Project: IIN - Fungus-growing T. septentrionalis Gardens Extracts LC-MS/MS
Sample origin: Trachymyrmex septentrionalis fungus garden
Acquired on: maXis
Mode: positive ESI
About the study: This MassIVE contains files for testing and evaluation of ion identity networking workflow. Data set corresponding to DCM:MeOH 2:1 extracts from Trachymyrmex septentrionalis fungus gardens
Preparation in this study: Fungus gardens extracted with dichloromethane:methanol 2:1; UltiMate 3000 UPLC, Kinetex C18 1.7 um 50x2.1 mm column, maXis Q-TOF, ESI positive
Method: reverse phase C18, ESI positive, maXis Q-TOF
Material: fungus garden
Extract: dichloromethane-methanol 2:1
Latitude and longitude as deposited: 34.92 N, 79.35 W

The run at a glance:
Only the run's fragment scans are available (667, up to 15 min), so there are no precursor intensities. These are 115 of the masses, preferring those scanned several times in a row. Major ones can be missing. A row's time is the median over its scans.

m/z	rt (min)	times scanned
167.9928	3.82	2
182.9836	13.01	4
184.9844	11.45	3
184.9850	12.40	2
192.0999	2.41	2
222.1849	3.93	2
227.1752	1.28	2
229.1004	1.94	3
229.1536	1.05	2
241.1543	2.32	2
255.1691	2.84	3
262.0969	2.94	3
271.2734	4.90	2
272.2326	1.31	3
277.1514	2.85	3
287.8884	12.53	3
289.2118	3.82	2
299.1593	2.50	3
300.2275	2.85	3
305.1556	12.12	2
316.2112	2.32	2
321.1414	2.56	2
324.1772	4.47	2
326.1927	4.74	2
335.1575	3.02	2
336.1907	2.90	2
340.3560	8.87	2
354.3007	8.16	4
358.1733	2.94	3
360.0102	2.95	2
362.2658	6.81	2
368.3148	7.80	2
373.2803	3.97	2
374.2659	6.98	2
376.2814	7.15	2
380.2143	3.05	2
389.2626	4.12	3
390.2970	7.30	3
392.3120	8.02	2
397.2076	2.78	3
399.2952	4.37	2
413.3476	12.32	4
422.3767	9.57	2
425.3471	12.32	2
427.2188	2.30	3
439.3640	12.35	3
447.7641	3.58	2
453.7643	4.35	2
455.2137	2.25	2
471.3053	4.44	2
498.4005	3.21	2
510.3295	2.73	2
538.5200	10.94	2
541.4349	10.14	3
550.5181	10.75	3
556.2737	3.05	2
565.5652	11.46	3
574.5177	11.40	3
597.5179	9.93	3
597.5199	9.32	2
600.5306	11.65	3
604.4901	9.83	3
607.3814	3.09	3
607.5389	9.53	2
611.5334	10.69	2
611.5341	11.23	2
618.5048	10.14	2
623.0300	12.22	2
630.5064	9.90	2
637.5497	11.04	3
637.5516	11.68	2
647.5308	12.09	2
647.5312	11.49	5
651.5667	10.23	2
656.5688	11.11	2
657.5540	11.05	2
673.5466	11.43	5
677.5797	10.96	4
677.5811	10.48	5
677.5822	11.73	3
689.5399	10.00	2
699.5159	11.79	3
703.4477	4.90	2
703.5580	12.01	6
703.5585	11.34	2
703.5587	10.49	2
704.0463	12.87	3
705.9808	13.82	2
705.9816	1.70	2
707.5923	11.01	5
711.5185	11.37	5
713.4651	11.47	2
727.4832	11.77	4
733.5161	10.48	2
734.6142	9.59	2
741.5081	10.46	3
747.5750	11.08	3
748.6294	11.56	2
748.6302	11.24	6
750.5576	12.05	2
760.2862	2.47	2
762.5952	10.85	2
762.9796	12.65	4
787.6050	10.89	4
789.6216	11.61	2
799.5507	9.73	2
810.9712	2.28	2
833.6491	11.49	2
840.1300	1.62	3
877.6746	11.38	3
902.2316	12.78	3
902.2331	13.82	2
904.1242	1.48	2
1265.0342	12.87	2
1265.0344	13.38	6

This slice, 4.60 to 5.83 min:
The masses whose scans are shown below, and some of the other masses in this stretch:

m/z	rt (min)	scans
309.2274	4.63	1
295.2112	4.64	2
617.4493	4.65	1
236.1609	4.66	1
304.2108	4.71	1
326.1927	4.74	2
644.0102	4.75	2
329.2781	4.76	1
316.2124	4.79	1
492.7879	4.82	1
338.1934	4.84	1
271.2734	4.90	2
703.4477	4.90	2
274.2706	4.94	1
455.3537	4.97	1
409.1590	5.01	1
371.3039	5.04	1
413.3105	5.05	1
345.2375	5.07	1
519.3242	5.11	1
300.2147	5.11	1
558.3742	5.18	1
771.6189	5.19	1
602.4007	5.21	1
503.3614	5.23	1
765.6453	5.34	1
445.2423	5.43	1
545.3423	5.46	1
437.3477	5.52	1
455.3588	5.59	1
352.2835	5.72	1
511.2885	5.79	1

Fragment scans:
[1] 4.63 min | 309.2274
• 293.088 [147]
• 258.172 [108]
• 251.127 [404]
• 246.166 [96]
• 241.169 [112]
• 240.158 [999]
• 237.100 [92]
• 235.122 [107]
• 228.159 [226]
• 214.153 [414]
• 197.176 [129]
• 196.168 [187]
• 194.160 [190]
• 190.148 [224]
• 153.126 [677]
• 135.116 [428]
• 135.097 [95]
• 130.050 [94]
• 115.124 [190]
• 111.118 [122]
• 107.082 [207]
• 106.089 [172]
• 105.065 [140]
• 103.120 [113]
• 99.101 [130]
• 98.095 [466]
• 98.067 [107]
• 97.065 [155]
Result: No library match. No formula scored well. Fragments with one fitting formula: 115.124 C6H15N2+, 111.118 C8H15+, 105.065 C3H9N2O2+, 98.095 C6H12N+.

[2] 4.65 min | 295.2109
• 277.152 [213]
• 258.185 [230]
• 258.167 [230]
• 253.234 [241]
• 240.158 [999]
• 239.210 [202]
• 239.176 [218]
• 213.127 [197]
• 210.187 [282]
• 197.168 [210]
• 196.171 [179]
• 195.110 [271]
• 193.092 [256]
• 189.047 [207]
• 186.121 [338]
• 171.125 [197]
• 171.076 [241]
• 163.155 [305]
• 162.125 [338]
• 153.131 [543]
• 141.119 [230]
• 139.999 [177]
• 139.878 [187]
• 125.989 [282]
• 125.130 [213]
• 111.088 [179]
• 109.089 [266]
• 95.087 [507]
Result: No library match. No formula scored well. Fragments with one fitting formula: 163.155 C6H19N4O+.

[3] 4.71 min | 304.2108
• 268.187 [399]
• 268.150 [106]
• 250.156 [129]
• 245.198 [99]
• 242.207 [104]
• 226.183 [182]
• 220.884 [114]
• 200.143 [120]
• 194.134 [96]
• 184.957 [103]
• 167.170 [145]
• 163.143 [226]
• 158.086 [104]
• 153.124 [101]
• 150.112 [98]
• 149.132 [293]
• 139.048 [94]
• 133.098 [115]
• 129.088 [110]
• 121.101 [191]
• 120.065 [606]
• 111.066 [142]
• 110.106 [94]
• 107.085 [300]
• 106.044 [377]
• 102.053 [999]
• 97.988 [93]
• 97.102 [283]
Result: Likely formula C15H29NO5 ([M+H]+, ion C15H30NO5+).

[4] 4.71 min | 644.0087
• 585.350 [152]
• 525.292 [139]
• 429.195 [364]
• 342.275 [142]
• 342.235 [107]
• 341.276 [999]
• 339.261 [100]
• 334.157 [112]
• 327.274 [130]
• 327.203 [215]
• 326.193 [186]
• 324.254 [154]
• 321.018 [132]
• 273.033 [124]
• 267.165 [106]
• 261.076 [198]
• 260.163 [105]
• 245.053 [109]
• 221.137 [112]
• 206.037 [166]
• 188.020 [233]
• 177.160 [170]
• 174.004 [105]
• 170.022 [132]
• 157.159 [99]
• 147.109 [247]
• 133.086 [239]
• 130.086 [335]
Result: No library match. No formula scored well.

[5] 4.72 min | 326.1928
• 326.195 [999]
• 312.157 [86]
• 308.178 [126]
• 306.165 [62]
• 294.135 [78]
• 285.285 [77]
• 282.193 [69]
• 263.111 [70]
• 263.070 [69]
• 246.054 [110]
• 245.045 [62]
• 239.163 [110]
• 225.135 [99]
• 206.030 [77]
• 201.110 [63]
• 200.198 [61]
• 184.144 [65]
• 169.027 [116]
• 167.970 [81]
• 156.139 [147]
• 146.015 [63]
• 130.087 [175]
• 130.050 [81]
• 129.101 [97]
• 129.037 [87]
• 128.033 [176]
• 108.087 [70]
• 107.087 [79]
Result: Elutes with scan 3, and the two masses fit one molecule, C15H29NO5, as [M+H]+ there and [M+Na]+ here. The ion is then C15H29NNaO5+.

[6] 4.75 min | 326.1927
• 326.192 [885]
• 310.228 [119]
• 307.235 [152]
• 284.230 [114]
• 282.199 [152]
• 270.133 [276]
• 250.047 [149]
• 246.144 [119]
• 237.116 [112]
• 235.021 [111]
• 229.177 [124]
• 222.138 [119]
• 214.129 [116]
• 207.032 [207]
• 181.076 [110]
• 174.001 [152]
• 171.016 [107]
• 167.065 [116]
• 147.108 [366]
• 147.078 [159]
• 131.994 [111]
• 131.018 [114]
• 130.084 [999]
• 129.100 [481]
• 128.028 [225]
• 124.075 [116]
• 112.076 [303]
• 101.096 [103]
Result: Elutes with scan 3, and together they fit one molecule, C15H29NO5, as [M+H]+ there and [M+Na]+ here. The ion is then C15H29NNaO5+.

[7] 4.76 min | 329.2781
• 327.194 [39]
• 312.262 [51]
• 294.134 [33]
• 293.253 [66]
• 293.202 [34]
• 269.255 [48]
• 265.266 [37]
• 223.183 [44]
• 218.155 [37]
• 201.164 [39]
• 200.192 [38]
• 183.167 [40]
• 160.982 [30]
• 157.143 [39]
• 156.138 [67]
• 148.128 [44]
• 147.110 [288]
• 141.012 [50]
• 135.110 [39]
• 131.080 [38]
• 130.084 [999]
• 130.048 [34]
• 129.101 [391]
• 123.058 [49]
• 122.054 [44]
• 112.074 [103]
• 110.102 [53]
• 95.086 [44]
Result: Best ion formula, uncertain: C18H37N2O3+. Some main peaks are unassigned, so the spectrum may be mixed.

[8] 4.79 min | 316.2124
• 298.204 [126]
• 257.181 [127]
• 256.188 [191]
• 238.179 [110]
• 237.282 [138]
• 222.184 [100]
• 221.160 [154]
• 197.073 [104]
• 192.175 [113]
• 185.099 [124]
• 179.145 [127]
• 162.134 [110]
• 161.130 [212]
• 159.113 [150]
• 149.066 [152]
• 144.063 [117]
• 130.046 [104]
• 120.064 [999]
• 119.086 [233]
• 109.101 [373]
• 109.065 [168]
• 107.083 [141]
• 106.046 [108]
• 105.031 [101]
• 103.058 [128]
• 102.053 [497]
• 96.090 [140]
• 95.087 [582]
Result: Likely formula C16H29NO5 ([M+H]+, ion C16H30NO5+). Some main peaks are unassigned, so the spectrum may be mixed.

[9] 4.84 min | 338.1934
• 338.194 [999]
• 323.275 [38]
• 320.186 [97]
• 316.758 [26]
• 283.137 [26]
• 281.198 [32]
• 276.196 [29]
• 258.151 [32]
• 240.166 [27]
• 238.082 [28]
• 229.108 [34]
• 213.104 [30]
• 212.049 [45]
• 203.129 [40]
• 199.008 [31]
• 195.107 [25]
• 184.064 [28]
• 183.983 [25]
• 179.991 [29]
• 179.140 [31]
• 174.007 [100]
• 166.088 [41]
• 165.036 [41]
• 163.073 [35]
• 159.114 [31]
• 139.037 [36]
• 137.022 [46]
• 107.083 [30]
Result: Appears at about the same time as scan 8, and together they fit one molecule, C16H29NO5, as [M+H]+ there and [M+Na]+ here. So this ion is probably C16H29NNaO5+.

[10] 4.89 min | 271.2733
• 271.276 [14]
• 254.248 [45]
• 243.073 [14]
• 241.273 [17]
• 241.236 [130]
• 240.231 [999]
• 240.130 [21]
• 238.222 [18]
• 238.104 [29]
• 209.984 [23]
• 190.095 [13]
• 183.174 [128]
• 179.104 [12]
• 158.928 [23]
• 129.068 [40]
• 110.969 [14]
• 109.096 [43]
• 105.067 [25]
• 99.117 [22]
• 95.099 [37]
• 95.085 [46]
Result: [M+H]+ of C16H34N2O; a weak lead is putrescine-C12:0, CCCCCCCCCCCC(=O)NCCCCN or something close to it. A better scan would help confirm this.
Peak formulas, by exact mass:
- 95.085 = C7H11+
- 183.174 = C12H23O+
- 240.231 = C15H30NO+
- 254.248 = C16H32NO+
- 271.276 = precursor

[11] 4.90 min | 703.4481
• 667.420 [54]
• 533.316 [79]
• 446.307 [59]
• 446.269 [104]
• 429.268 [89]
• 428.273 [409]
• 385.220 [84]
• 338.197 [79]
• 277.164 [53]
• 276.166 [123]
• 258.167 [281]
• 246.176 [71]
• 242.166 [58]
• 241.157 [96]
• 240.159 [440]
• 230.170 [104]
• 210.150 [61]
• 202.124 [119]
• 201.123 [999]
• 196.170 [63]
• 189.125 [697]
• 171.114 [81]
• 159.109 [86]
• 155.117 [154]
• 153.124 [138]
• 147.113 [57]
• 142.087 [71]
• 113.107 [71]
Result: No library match. No formula scored well. Fragments with one fitting formula: 142.087 C7H12NO2+, 113.107 C6H13N2+.

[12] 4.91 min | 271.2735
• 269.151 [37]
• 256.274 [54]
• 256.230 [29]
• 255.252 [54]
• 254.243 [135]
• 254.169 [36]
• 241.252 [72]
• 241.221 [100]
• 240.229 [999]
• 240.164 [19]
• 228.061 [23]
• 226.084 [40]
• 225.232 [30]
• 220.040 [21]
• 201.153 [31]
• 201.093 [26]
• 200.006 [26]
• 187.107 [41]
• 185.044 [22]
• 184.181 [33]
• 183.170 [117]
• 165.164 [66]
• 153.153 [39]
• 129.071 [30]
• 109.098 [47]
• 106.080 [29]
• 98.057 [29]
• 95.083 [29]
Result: Best ion formula, uncertain: C16H35N2O+. A better scan would help confirm this. Some main peaks are unassigned, so the spectrum may be mixed.

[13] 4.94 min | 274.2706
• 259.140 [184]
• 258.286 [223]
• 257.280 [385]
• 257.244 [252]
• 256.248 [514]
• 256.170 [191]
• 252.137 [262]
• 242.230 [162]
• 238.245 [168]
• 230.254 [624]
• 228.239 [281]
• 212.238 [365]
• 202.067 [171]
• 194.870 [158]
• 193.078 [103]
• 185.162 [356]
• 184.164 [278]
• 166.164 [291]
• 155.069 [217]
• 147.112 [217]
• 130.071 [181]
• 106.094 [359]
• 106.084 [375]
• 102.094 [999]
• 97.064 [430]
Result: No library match. No formula scored well. Neutral losses: NH3 to 257.244.

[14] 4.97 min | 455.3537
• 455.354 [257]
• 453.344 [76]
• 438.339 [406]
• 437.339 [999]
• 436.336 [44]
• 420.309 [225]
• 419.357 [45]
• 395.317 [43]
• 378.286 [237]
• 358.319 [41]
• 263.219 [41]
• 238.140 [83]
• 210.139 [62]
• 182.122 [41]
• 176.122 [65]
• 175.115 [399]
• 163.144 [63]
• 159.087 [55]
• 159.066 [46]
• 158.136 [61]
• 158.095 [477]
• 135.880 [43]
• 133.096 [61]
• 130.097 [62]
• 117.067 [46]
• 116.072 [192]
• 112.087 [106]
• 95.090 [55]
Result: Best ion formula, uncertain: C30H47O3+.
Peak formulas, by exact mass:
- 437.339 = C30H45O2+
- 455.354 = precursor

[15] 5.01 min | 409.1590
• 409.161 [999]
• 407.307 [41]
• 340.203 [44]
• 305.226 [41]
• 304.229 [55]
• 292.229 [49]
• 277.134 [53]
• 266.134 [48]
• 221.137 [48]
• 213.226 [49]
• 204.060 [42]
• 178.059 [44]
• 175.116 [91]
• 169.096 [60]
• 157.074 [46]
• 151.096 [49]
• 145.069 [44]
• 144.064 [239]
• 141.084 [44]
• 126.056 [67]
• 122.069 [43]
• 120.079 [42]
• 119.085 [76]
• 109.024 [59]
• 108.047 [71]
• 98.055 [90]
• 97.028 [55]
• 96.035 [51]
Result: Best ion formula, uncertain: C22H26NaO6+. A better scan would help confirm this.

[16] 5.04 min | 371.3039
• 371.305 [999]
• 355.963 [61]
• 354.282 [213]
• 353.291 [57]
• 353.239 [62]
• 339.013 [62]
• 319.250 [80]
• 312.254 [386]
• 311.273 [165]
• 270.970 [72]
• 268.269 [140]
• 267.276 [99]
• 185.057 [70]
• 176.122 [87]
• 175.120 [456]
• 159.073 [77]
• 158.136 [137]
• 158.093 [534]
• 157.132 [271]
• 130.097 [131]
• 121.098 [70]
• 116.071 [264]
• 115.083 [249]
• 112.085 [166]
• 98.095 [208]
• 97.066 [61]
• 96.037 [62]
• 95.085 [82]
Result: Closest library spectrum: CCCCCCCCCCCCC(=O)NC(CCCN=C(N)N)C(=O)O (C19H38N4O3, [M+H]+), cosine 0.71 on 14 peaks; too weak to name it. No formula scored well. Fragments with one fitting formula: 130.097 C5H12N3O+, 116.071 C5H10NO2+, 97.066 C6H9O+.

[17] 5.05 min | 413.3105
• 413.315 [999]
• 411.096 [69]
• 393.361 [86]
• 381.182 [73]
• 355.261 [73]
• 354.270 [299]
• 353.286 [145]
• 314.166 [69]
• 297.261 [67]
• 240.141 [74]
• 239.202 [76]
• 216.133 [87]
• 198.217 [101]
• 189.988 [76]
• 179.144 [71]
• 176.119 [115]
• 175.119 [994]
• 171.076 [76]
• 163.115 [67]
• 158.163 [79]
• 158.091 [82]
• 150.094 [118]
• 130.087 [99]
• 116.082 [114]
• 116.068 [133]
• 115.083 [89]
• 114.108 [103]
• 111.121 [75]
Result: Best ion formula, uncertain: C21H41N4O4+.
Peak formulas, by exact mass:
- 116.082 = C4H10N3O+
- 130.087 = C6H12NO2+
- 158.091 = C6H12N3O2+
- 171.076 = C7H11N2O3+
- 175.119 = C6H15N4O2+
- 176.119 = C10H14N3+
- 179.144 = C12H19O+
- 216.133 = C9H18N3O3+
- 239.202 = C15H27O2+
- 355.261 = C19H35N2O4+
- 413.315 = precursor

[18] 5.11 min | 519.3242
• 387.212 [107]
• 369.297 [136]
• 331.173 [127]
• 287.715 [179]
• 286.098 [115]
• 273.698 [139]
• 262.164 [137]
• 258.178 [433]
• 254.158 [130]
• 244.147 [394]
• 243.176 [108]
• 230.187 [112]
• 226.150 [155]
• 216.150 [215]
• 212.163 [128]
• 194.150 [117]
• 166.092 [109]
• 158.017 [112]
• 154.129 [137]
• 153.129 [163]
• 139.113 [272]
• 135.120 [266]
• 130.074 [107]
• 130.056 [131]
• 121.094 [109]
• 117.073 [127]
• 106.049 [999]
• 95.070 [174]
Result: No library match. Candidate ion formulas, none certain: C29H47N2O4S+, score 0.08. Fragments with one fitting formula: 139.113 C9H15O+, 106.049 C3H8NO3+.

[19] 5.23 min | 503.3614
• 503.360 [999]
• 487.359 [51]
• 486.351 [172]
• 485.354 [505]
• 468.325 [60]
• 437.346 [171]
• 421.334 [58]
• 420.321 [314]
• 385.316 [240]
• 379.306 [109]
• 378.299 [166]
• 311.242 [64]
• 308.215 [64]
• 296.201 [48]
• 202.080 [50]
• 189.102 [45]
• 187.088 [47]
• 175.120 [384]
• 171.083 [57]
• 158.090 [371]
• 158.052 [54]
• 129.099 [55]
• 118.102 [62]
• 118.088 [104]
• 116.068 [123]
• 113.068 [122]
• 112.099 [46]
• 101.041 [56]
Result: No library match. No formula scored well. Neutral losses: H2O to 485.354, H2O + NH3 to 468.325.

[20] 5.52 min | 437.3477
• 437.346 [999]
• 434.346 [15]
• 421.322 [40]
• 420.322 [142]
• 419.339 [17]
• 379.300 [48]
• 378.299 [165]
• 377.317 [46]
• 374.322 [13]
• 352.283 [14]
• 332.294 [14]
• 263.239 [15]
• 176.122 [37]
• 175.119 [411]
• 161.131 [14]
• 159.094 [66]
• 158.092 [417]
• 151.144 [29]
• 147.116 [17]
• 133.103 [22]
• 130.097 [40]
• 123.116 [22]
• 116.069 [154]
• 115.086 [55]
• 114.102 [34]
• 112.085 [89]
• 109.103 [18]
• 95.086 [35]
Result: Likely the lipid FA 18:2 amide of arginine (C24H44N4O3, [M+H]+).
Peak formulas, by exact mass:
- 95.086 = C7H11+
- 112.085 = C5H10N3+
- 114.102 = C5H12N3+
- 115.086 = C5H11N2O+
- 123.116 = C9H15+
- 130.097 = C5H12N3O+
- 147.116 = C11H15+
- 158.092 = C6H12N3O2+
- 175.119 = C6H15N4O2+
- 377.317 = C23H41N2O2+
- 378.299 = C23H40NO3+
- 419.339 = C24H43N4O2+
- 420.322 = C24H42N3O3+

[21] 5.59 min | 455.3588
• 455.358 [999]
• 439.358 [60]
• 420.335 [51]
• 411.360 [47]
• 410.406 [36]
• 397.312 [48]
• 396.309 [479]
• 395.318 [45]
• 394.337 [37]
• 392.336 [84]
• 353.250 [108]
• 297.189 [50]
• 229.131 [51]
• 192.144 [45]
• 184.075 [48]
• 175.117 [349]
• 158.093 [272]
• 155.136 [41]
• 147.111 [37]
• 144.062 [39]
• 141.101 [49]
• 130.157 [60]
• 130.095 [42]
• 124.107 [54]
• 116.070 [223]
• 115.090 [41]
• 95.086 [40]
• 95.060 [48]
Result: The ion is C24H47N4O4+. Likely class: Carboxylic acids and derivatives.
Peak formulas, by exact mass:
- 95.060 = C5H7N2+
- 95.086 = C7H11+
- 116.070 = C5H10NO2+
- 141.101 = C7H13N2O+
- 158.093 = C6H12N3O2+
- 396.309 = C23H42NO4+
- 455.358 = precursor
Possible structures for C24H46N4O4 [M+H]+ (probability):
- CCCCCCCCC(=O)CCCCCCCCC(=O)NC(CCCNC(=N)N)C(=O)O (in silico) (0.05)
- CCCCCCCCCC(=O)CCCCCCCC(=O)NC(CCCNC(=N)N)C(=O)O (in silico) (0.05)
- none of these (0.90)

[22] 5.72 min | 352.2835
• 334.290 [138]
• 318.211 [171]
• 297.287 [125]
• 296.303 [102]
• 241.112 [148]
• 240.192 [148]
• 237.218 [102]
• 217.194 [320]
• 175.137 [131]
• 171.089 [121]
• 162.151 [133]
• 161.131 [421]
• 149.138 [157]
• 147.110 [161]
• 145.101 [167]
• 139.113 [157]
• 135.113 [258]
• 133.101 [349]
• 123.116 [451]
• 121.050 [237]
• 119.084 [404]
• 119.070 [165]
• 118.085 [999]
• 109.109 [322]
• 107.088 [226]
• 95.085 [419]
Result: Likely formula C21H37NO3 ([M+H]+, ion C21H38NO3+). Likely class: Carboxylic acids and derivatives.
Peak formulas, by exact mass:
- 95.085 = C7H11+
- 118.085 = C5H12NO2+
- 119.070 = C5H11O3+
- 123.116 = C9H15+
- 133.101 = C10H13+
- 139.113 = C9H15O+
- 145.101 = C11H13+
- 161.131 = C12H17+
- 217.194 = C16H25+

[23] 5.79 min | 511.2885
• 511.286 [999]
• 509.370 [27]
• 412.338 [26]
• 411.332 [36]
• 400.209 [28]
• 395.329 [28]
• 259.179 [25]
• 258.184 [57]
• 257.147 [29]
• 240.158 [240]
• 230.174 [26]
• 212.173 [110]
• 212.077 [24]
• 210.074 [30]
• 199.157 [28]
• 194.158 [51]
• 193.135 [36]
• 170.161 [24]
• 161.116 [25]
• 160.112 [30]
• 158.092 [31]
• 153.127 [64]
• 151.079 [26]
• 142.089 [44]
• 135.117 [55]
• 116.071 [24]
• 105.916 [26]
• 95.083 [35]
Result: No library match. No formula scored well. Fragments with one fitting formula: 160.112 C11H14N+, 135.117 C10H15+, 116.071 C5H10NO2+.

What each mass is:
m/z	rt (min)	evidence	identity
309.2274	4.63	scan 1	not assigned
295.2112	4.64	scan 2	not assigned
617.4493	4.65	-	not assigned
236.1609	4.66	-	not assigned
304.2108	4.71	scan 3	probably C15H29NO5 [M+H]+
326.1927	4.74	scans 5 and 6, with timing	probably [M+Na]+ of the molecule that gives 304.2108 (C15H29NO5)
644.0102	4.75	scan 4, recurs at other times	not assigned (perhaps background, or a peak's tail)
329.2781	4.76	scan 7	tentatively C18H37N2O3+ (the spectrum may be mixed)
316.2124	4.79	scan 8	probably C16H29NO5 [M+H]+ (the spectrum may be mixed)
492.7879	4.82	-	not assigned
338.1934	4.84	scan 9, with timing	probably [M+Na]+ of the molecule that gives 316.2124 (C16H29NO5)
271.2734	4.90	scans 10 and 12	tentatively putrescine-C12:0 or an isomer, C16H34N2O [M+H]+
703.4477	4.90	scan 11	not assigned
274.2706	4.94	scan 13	not assigned
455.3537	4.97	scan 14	tentatively C30H47O3+
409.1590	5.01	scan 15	tentatively C22H26NaO6+
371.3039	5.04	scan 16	not assigned
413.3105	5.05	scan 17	tentatively C21H41N4O4+
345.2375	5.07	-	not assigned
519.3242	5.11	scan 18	not assigned
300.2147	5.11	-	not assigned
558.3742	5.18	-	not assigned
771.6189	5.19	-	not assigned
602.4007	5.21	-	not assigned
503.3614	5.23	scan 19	not assigned
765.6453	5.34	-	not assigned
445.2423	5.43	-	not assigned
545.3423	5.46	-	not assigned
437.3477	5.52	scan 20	likely FA 18:2 amide of arginine, C24H44N4O3 [M+H]+
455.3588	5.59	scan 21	C24H47N4O4+
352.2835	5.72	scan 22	probably C21H37NO3 [M+H]+
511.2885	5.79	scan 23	not assigned

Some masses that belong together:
- At 4.71 min, 2 masses probably come from one molecule, C15H29NO5: 304.2108 [M+H]+ and 326.1927 [M+Na]+.
- At 4.79 min, 2 masses probably come from one molecule, C16H29NO5: 316.2124 [M+H]+ and 338.1934 [M+Na]+.